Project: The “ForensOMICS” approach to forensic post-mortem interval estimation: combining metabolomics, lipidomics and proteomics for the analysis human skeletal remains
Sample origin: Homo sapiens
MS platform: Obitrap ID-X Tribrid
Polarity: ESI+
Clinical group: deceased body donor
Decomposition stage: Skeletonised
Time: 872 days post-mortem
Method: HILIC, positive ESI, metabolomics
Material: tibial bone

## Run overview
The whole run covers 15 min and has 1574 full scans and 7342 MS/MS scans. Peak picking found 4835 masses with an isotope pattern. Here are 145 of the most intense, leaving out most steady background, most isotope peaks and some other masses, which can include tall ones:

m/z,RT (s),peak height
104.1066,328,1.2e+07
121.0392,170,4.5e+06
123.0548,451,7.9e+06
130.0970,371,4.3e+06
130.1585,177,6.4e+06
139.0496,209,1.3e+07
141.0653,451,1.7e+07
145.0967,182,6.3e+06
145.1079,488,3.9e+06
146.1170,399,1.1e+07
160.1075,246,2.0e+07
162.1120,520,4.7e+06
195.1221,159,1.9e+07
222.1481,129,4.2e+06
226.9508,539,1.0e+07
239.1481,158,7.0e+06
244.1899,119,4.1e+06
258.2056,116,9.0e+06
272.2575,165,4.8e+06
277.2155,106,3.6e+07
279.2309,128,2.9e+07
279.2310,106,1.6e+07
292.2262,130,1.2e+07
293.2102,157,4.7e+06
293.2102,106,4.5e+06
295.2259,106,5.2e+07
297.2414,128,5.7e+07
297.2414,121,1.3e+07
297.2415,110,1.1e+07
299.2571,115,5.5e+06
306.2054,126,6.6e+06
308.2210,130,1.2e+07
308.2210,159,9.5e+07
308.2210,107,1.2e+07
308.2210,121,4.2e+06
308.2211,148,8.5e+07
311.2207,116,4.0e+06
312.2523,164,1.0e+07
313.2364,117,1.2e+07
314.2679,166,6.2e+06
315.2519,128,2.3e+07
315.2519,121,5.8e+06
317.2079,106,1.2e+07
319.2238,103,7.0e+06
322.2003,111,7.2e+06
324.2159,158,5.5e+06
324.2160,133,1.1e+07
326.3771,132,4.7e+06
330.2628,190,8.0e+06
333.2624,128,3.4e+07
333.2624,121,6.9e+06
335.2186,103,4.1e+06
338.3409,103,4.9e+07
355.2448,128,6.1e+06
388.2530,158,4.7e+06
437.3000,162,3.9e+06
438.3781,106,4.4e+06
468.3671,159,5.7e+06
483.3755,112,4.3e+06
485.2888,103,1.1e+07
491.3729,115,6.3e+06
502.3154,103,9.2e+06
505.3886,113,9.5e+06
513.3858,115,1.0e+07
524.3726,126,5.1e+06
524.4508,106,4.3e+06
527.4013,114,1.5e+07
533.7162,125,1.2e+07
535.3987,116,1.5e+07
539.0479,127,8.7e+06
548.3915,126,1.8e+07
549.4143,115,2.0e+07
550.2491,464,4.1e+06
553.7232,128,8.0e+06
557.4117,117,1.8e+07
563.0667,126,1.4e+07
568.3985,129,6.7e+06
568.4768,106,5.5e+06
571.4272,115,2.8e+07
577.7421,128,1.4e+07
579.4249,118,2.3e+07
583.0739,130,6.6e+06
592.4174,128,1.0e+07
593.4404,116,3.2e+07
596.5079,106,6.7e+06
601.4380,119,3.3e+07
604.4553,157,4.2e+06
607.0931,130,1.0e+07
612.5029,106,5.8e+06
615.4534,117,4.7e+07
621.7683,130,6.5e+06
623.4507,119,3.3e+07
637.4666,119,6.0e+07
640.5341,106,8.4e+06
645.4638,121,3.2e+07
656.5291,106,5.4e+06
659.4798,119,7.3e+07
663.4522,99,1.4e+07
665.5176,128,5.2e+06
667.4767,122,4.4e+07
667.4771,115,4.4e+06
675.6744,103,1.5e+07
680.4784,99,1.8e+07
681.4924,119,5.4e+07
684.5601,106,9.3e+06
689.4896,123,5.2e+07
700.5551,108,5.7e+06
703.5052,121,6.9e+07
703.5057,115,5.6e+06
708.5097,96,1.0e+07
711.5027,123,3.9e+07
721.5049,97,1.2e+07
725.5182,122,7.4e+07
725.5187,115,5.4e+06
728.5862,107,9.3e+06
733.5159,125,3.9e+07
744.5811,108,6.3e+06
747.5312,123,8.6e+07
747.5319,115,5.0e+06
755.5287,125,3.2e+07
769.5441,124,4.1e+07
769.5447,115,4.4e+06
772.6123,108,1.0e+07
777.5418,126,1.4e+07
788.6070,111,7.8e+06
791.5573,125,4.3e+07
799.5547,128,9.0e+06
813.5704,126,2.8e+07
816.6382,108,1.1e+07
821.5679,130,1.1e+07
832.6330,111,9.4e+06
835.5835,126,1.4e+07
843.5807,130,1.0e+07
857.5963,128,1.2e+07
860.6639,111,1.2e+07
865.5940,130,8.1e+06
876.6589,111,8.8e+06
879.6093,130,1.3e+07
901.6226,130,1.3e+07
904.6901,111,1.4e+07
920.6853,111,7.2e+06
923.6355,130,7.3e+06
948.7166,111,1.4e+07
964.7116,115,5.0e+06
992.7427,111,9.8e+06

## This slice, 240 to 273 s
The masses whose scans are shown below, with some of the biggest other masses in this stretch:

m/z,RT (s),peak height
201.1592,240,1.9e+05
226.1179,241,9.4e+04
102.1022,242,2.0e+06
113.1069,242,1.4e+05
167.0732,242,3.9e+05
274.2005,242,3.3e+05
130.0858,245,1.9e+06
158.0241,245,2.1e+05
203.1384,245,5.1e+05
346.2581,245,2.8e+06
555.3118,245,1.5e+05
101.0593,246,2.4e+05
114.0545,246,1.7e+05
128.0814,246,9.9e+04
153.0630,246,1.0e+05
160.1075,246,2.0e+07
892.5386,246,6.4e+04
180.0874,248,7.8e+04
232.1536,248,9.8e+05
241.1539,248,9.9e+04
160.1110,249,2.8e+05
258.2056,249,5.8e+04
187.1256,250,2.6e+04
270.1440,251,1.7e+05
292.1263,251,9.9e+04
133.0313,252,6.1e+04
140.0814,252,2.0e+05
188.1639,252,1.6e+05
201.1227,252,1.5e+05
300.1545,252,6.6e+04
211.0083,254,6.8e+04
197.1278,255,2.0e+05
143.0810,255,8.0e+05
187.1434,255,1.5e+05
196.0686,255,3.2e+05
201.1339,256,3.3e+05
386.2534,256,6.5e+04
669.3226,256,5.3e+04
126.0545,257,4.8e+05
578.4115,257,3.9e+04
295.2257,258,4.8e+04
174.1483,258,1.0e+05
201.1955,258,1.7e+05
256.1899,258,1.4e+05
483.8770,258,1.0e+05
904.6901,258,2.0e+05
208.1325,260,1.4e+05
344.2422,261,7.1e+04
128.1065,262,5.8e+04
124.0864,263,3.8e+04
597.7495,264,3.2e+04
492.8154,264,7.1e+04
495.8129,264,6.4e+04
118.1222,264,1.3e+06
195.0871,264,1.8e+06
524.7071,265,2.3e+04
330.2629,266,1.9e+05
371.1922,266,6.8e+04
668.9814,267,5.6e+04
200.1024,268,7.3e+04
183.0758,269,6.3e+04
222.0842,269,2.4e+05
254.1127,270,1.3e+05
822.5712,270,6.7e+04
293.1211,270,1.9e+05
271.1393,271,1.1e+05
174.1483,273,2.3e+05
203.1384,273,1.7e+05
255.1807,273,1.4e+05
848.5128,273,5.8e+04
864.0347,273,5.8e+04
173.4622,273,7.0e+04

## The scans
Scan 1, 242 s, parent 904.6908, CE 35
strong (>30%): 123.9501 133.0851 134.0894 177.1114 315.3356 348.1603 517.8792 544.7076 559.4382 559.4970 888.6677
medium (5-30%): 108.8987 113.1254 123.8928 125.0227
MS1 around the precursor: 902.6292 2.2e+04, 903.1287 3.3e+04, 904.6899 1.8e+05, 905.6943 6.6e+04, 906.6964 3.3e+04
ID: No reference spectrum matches. No formula scored well.

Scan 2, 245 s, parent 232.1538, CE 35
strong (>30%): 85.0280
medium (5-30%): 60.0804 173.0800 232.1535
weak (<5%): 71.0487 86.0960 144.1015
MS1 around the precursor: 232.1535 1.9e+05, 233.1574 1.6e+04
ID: C11H22NO4, seen as [M]+: CAR 4:0. Class: acylcarnitine.
Peak formulas, by exact mass: 232.1535: C11H22NO4+ precursor; 173.0800: C8H13O4+ (loss of C3H9N); 144.1015: C7H14NO2+ (loss of C4H8O2); 85.0280: C4H5O2+; 71.0487: C4H7O+; 60.0804: C3H10N+

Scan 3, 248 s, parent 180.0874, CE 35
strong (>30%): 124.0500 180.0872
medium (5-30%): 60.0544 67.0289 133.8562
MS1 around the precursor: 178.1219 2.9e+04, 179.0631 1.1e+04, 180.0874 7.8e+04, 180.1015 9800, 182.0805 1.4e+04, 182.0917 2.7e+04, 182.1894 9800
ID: Likely formula C7H9N5O ([M+H]+, ion C7H10N5O+). Confidence 0.73.
Peak formulas, by exact mass: 180.0872: C7H10N5O+ precursor; 124.0500: C5H6N3O+ (loss of C2H4N2); 67.0289: C3H3N2+
Possible structures for C7H9N5O [M+H]+ (probability): 2-imino-1,3-dimethyl-7H-purin-6-one, Cn1c(=O)c2[nH]cnc2n(C)c1=N: 37%; 2-azido-4-ethoxy-6-methylpyrimidine, CCOc1cc(C)nc(N=[N+]=[N-])n1: 4%; 2-amino-1,7-dimethylpurin-6-one, Cn1c(N)nc2ncn(C)c2c1=O: 3%; none of these: 56%

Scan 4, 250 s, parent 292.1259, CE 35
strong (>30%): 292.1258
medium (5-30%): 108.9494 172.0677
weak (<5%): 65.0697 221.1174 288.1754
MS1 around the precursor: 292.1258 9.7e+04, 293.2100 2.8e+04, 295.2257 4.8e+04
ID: Tentative composition C12H19N3NaO4+. A better scan would help confirm this.

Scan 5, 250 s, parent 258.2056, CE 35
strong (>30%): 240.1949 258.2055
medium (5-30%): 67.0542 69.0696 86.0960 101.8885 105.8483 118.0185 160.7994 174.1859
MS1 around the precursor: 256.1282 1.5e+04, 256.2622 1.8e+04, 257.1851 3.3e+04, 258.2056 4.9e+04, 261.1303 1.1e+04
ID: Ion formula C14H28NO3+; adduct and structure open. Confidence 0.95.
Peak formulas, by exact mass: 258.2055: C14H28NO3+ precursor; 240.1949: C14H26NO2+ (loss of H2O); 86.0960: C5H12N+; 69.0696: C5H9+; 67.0542: C5H7+
Possible structures for C14H27NO3 [M+H]+ (probability): CC1NC(CCCCCCCC(=O)O)CCC1O: 5%; carboxymethyl-diethyl-[(E)-2-hydroxyoct-5-enyl]azanium, CCC=CCCC(O)C[N+](CC)(CC)CC(=O)[O-]: 4%; carboxymethyl-diethyl-[(E)-2-hydroxyoct-6-enyl]azanium, CC=CCCCC(O)C[N+](CC)(CC)CC(=O)[O-]: 4%; none of these: 87%

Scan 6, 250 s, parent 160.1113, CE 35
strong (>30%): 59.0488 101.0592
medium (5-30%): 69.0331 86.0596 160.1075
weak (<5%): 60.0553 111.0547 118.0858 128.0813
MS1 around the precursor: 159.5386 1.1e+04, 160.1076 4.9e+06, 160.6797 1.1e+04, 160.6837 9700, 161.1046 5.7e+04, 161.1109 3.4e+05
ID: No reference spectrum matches. No formula scored well. The spectrum may be mixed.

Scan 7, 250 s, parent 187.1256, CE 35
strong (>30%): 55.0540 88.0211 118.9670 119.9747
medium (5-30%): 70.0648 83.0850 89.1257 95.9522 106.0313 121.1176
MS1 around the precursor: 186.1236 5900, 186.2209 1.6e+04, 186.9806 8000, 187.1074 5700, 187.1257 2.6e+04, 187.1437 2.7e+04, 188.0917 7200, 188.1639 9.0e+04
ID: [M+H]+ of C9H18N2S; best candidate, uncertain: 3-cyclohexyl-1,1-dimethylthiourea, CN(C)C(=S)NC1CCCCC1. A better scan would help confirm this. Confidence 0.69. The spectrum may be mixed.
Peak formulas, by exact mass: 88.0211: C3H6NS+ (loss of C6H13N); 83.0850: C6H11+; 70.0648: C4H8N+; 55.0540: C4H7+
Possible structures for C9H18N2S [M+H]+ (probability): 3-cyclohexyl-1,1-dimethylthiourea, CN(C)C(=S)NC1CCCCC1: 69%; none of these: 31%

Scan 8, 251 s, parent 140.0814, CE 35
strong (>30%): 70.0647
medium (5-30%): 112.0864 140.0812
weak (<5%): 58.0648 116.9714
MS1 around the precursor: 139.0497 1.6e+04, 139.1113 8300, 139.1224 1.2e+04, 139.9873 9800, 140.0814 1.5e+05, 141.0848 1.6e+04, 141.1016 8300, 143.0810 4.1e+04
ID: Likely formula C6H9N3O ([M+H]+, ion C6H10N3O+). Confidence 0.71.
Peak formulas, by exact mass: 140.0812: C6H10N3O+ precursor; 112.0864: C5H10N3+ (loss of CO); 70.0647: C4H8N+ (loss of C2H2N2O)

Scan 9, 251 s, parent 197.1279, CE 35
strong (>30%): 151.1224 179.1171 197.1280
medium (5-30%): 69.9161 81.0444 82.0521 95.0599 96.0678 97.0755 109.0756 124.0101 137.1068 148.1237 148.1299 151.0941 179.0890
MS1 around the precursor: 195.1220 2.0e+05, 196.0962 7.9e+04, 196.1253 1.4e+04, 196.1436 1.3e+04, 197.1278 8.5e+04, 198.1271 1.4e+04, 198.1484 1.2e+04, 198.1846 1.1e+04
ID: Likely formula C10H16N2O2 ([M+H]+, ion C10H17N2O2+). Confidence 0.94.
Peak formulas, by exact mass: 197.1280: C10H17N2O2+ precursor; 179.1171: C10H15N2O+ (loss of H2O); 151.1224: C9H15N2+ (loss of CH2O2); 137.1068: C8H13N2+ (loss of C2H4O2); 109.0756: C6H9N2+ (loss of C4H8O2); 97.0755: C5H9N2+; 95.0599: C5H7N2+; 81.0444: C4H5N2+
Possible structures for C10H16N2O2 [M+H]+ (probability): 7-(1H-imidazol-2-yl)heptanoic acid, O=C(O)CCCCCCc1ncc[nH]1: 15%; 7-(1H-imidazol-5-yl)heptanoic acid, O=C(O)CCCCCCc1cnc[nH]1: 8%; none of these: 77%

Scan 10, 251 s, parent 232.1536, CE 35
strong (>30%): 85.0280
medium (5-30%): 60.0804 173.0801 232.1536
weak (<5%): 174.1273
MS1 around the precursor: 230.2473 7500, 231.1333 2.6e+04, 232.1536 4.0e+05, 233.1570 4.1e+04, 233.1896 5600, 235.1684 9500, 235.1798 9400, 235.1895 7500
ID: Level 3: CAR 4:0 | C11H21NO4 | [M+H]+. The spectrum gives chain length, not branching or attachment site.
Peak formulas, by exact mass: 232.1536: C11H22NO4+ precursor; 173.0801: C8H13O4+ (loss of C3H9N); 85.0280: C4H5O2+; 60.0804: C3H10N+

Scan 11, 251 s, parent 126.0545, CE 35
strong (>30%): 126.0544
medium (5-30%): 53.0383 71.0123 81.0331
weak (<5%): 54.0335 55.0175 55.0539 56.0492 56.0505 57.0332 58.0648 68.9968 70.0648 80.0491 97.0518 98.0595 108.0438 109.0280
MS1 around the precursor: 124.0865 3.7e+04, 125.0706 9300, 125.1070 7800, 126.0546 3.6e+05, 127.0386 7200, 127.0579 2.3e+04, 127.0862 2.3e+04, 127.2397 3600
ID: Likely formula C6H7NO2 ([M+H]+, ion C6H8NO2+). Confidence 0.99.
Peak formulas, by exact mass: 126.0544: C6H8NO2+ precursor; 109.0280: C6H5O2+ (loss of NH3); 108.0438: C6H6NO+ (loss of H2O); 98.0595: C5H8NO+ (loss of CO); 81.0331: C5H5O+ (loss of CH3NO); 80.0491: C5H6N+ (loss of CH2O2); 71.0123: C3H3O2+ (loss of C3H5N); 70.0648: C4H8N+ (loss of C2O2); 68.9968: C3HO2+ (loss of C3H7N); 57.0332: C3H5O+ (loss of C3H3NO); 56.0492: C3H6N+ (loss of C3H2O2); 55.0539: C4H7+ (loss of C2HNO2); 55.0175: C3H3O+ (loss of C3H5NO); 54.0335: C3H4N+ (loss of C3H4O2); 53.0383: C4H5+ (loss of C2H3NO2)
Possible structures for C6H7NO2 [M+H]+ (probability): 2-methyl-4H-1,4-oxazepin-5-one, CC1=CNC(=O)C=CO1: 6%; Cc1occc(=O)c1N (in silico): 4%; Cc1c(N)occc1=O (in silico): 3%; none of these: 87%

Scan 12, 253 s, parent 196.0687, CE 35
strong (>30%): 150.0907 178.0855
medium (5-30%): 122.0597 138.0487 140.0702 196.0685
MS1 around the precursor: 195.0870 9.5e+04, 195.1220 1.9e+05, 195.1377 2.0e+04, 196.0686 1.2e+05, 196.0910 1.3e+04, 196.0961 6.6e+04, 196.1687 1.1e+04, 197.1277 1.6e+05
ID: Ion formula C6H11N3NaO3+; adduct and structure open. This ion alone may not settle the call. Much of the strong signal is not assigned to this ion.

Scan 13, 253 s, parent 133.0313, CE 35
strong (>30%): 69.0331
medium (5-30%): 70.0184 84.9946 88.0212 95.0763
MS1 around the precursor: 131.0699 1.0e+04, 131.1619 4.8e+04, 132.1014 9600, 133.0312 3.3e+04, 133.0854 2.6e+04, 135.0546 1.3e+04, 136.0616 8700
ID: Tentative composition C5H9O2S+. Confidence 0.89.
Peak formulas, by exact mass: 69.0331: C4H5O+ (loss of CH4OS)

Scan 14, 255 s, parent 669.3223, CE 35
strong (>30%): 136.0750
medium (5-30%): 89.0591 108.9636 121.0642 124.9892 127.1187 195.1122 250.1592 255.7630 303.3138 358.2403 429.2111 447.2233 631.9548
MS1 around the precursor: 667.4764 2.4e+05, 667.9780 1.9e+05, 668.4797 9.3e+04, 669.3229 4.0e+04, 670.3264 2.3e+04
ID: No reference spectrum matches. No formula scored well.

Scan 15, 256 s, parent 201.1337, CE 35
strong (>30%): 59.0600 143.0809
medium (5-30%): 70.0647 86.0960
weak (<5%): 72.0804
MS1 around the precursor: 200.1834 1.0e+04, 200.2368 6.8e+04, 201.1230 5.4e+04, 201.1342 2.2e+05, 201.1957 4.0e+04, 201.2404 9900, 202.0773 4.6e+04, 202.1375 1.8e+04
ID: Likely formula C8H16N4O2 ([M+H]+, ion C8H17N4O2+). Confidence 0.76.
Peak formulas, by exact mass: 143.0809: C6H11N2O2+ (loss of C2H6N2); 86.0960: C5H12N+; 72.0804: C4H10N+; 70.0647: C4H8N+; 59.0600: C2H7N2+

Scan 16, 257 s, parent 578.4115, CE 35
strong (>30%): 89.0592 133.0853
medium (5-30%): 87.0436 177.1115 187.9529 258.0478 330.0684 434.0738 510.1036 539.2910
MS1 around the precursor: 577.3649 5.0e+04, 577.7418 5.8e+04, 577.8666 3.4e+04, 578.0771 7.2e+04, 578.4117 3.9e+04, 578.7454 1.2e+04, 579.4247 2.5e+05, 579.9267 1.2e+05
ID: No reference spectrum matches. No formula scored well. The spectrum may be mixed.

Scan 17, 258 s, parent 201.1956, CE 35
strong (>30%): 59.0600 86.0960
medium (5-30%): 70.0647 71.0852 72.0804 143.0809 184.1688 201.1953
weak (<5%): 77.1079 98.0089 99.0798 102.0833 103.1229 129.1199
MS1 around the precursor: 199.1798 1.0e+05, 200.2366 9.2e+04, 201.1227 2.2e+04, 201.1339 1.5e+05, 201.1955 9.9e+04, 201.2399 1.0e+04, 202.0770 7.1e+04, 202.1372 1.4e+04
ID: Likely formula C11H24N2O ([M+H]+, ion C11H25N2O+). Confidence 0.87. The spectrum may be mixed.
Peak formulas, by exact mass: 201.1953: C11H25N2O+ precursor; 184.1688: C11H22NO+ (loss of NH3); 86.0960: C5H12N+; 72.0804: C4H10N+; 71.0852: C5H11+; 70.0647: C4H8N+; 59.0600: C2H7N2+
Possible structures for C11H24N2O [M+H]+ (probability): N-(5-aminopentyl)-3-methylpentanamide, CCC(C)CC(=O)NCCCCCN: 12%; N-(5-aminopentyl)-2,3-dimethylbutanamide, CC(C)C(C)C(=O)NCCCCCN: 3%; none of these: 85%

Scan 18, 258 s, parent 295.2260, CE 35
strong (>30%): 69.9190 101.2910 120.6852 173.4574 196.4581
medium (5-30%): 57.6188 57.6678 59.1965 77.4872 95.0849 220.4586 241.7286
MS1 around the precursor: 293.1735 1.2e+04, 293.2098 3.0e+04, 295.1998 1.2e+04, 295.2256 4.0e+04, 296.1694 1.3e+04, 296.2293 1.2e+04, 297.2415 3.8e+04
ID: Ion formula C18H31O3+; adduct and structure open. A better scan would help confirm this. Much of the strong signal is not assigned to this ion.

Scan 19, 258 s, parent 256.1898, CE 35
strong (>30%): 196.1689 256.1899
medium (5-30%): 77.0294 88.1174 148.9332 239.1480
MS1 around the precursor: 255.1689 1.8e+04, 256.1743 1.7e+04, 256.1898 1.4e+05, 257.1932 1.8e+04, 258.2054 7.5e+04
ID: Tentative composition C14H26NO3+. Confidence 0.88.
Peak formulas, by exact mass: 256.1899: C14H26NO3+ precursor; 196.1689: C12H22NO+ (loss of C2H4O2)

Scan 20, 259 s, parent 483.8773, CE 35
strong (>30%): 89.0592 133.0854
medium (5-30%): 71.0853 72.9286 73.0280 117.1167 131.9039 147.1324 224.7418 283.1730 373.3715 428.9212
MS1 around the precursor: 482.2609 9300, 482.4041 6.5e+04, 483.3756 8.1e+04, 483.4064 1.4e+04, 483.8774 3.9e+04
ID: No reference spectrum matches. No formula scored well. The spectrum may be mixed.

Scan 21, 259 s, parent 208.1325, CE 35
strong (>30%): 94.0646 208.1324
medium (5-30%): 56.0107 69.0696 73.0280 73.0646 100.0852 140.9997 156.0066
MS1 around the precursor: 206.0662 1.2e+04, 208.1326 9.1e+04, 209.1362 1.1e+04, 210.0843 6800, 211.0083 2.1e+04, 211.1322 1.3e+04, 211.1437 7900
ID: Likely formula C12H18NO2 ([M]+, ion C12H18NO2+). Confidence 0.71.
Peak formulas, by exact mass: 208.1324: C12H18NO2+ precursor; 94.0646: C6H8N+; 73.0646: C4H9O+; 73.0280: C3H5O2+; 69.0696: C5H9+

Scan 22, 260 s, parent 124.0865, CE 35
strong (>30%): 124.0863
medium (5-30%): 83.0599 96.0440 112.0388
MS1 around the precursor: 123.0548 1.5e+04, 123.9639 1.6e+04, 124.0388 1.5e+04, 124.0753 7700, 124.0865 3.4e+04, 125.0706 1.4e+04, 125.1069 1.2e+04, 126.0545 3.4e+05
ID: Ion formula C6H10N3+; adduct and structure open. A better scan would help confirm this. The spectrum may be mixed.

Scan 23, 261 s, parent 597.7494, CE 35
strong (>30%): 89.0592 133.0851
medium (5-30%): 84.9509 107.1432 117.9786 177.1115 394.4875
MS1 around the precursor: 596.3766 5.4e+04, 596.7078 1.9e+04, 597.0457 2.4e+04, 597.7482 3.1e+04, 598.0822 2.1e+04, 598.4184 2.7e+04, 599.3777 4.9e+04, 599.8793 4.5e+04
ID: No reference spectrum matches. No formula scored well.

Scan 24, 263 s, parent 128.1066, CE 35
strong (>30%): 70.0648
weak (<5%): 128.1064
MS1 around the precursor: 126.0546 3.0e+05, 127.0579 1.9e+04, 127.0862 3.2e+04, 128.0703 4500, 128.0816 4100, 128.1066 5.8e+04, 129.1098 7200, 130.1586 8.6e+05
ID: Ion formula C7H14NO+; adduct and structure open. A better scan would help confirm this. Confidence 0.97.
Peak formulas, by exact mass: 128.1064: C7H14NO+ precursor; 70.0648: C4H8N+ (loss of C3H6O)

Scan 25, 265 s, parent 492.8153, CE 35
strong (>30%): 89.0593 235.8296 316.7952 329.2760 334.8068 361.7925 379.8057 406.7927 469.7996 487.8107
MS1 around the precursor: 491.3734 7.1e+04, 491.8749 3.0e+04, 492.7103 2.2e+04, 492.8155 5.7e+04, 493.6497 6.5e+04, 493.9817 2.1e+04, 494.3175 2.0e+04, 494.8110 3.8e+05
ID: Likely inorganic or metal-containing ion. Confidence 0.80.

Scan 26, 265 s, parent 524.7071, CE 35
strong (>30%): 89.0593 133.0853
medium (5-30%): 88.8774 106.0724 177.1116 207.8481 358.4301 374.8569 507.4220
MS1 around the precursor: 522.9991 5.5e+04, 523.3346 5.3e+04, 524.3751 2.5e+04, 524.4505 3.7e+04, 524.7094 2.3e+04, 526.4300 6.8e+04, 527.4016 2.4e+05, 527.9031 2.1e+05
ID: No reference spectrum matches. No formula scored well. The spectrum may be mixed.

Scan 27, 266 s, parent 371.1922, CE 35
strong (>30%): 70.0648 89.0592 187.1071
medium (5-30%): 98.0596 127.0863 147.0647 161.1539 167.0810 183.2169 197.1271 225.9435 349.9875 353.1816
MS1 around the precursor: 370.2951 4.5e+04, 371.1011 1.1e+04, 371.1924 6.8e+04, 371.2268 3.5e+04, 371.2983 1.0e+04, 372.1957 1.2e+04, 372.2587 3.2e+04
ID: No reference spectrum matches. No formula scored well. Neutral losses: H2O to 353.1816.

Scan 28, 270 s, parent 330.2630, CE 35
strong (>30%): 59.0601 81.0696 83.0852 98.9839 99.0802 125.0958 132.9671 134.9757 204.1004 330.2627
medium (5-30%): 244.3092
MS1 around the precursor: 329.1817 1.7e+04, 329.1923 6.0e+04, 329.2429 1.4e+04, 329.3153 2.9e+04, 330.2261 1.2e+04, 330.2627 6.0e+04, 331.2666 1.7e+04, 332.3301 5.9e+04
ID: Ion formula C18H36NO4+; adduct and structure open. A better scan would help confirm this. Much of the strong signal is not assigned to this ion.

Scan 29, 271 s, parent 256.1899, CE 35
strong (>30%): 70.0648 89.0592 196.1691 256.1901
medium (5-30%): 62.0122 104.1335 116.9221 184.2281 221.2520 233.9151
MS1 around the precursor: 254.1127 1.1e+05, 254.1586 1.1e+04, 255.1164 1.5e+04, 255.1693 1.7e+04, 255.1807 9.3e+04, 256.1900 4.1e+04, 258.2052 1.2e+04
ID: Tentative composition C14H26NO3+. Confidence 0.81.
Peak formulas, by exact mass: 256.1901: C14H26NO3+ precursor; 196.1691: C12H22NO+ (loss of C2H4O2); 70.0648: C4H8N+

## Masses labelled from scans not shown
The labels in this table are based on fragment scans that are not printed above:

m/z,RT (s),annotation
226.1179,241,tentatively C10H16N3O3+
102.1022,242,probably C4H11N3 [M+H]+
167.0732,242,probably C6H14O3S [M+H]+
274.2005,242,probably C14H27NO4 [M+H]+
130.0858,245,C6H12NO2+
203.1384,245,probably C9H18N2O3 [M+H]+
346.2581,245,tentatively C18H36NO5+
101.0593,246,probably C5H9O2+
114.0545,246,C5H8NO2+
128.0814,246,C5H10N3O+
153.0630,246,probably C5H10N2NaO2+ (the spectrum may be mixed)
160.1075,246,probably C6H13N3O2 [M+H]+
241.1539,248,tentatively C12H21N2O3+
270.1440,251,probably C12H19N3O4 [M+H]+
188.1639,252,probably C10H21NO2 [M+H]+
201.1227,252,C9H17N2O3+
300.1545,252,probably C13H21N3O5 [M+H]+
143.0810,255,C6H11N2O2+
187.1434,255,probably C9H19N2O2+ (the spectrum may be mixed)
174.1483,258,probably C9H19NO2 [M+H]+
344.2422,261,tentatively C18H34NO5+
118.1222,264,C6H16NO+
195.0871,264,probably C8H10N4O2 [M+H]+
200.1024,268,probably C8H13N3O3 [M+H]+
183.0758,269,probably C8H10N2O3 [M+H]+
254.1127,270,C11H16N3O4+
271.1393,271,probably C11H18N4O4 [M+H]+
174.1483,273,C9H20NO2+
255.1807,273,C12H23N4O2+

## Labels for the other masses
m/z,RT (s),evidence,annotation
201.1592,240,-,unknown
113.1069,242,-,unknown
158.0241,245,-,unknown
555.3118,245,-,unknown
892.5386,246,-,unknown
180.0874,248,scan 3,probably C7H9N5O [M+H]+
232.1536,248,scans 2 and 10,"putatively CAR 4:0, C11H22NO4 [M]+"
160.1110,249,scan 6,unknown
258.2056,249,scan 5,C14H28NO3+
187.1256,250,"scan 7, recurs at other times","tentatively 3-cyclohexyl-1,1-dimethylthiourea, C9H18N2S [M+H]+ (the spectrum may be mixed) (perhaps background, or a peak's tail)"
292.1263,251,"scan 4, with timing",probably [M+Na]+ of the molecule that gives 270.1440 (C12H19N3O4)
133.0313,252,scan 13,tentatively C5H9O2S+
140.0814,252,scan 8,probably C6H9N3O [M+H]+
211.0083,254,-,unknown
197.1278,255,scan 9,probably C10H16N2O2 [M+H]+
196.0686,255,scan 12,probably C6H11N3NaO3+ (the spectrum may be mixed)
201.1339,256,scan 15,probably C8H16N4O2 [M+H]+
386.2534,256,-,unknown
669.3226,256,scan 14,unknown
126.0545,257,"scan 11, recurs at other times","probably C6H7NO2 [M+H]+ (perhaps background, or a peak's tail)"
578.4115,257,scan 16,unknown
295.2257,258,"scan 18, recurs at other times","probably C18H31O3+ (the spectrum may be mixed) (perhaps background, or a peak's tail)"
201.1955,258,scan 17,probably C11H24N2O [M+H]+ (the spectrum may be mixed)
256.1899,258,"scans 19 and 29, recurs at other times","tentatively C14H26NO3+ (perhaps background, or a peak's tail)"
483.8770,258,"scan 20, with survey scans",probably an isotope peak of 483.3756
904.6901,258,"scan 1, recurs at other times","unknown (perhaps background, or a peak's tail)"
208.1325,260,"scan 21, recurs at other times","probably C12H18NO2 [M]+ (perhaps background, or a peak's tail)"
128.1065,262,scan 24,probably C7H14NO+
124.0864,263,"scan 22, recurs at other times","probably C6H10N3+ (the spectrum may be mixed) (perhaps background, or a peak's tail)"
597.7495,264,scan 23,unknown
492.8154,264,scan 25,probably an inorganic or metal-containing ion
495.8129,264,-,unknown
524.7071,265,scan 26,unknown
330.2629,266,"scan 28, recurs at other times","probably C18H36NO4+ (the spectrum may be mixed) (perhaps background, or a peak's tail)"
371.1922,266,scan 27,unknown
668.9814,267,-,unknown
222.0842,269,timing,probably [M+Na]+ of the molecule that gives 200.1024 (C8H13N3O3)
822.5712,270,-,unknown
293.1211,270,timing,probably [M+Na]+ of the molecule that gives 271.1393 (C11H18N4O4)
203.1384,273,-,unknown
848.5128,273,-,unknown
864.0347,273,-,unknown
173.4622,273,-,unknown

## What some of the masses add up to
- At 251 s, 2 masses probably come from one molecule, C12H19N3O4: 270.1440 [M+H]+ and 292.1263 [M+Na]+.
- At 268 s, 2 masses probably come from one molecule, C8H13N3O3: 200.1024 [M+H]+ and 222.0842 [M+Na]+.
- At 271 s, 2 masses probably come from one molecule, C11H18N4O4: 271.1393 [M+H]+ and 293.1211 [M+Na]+.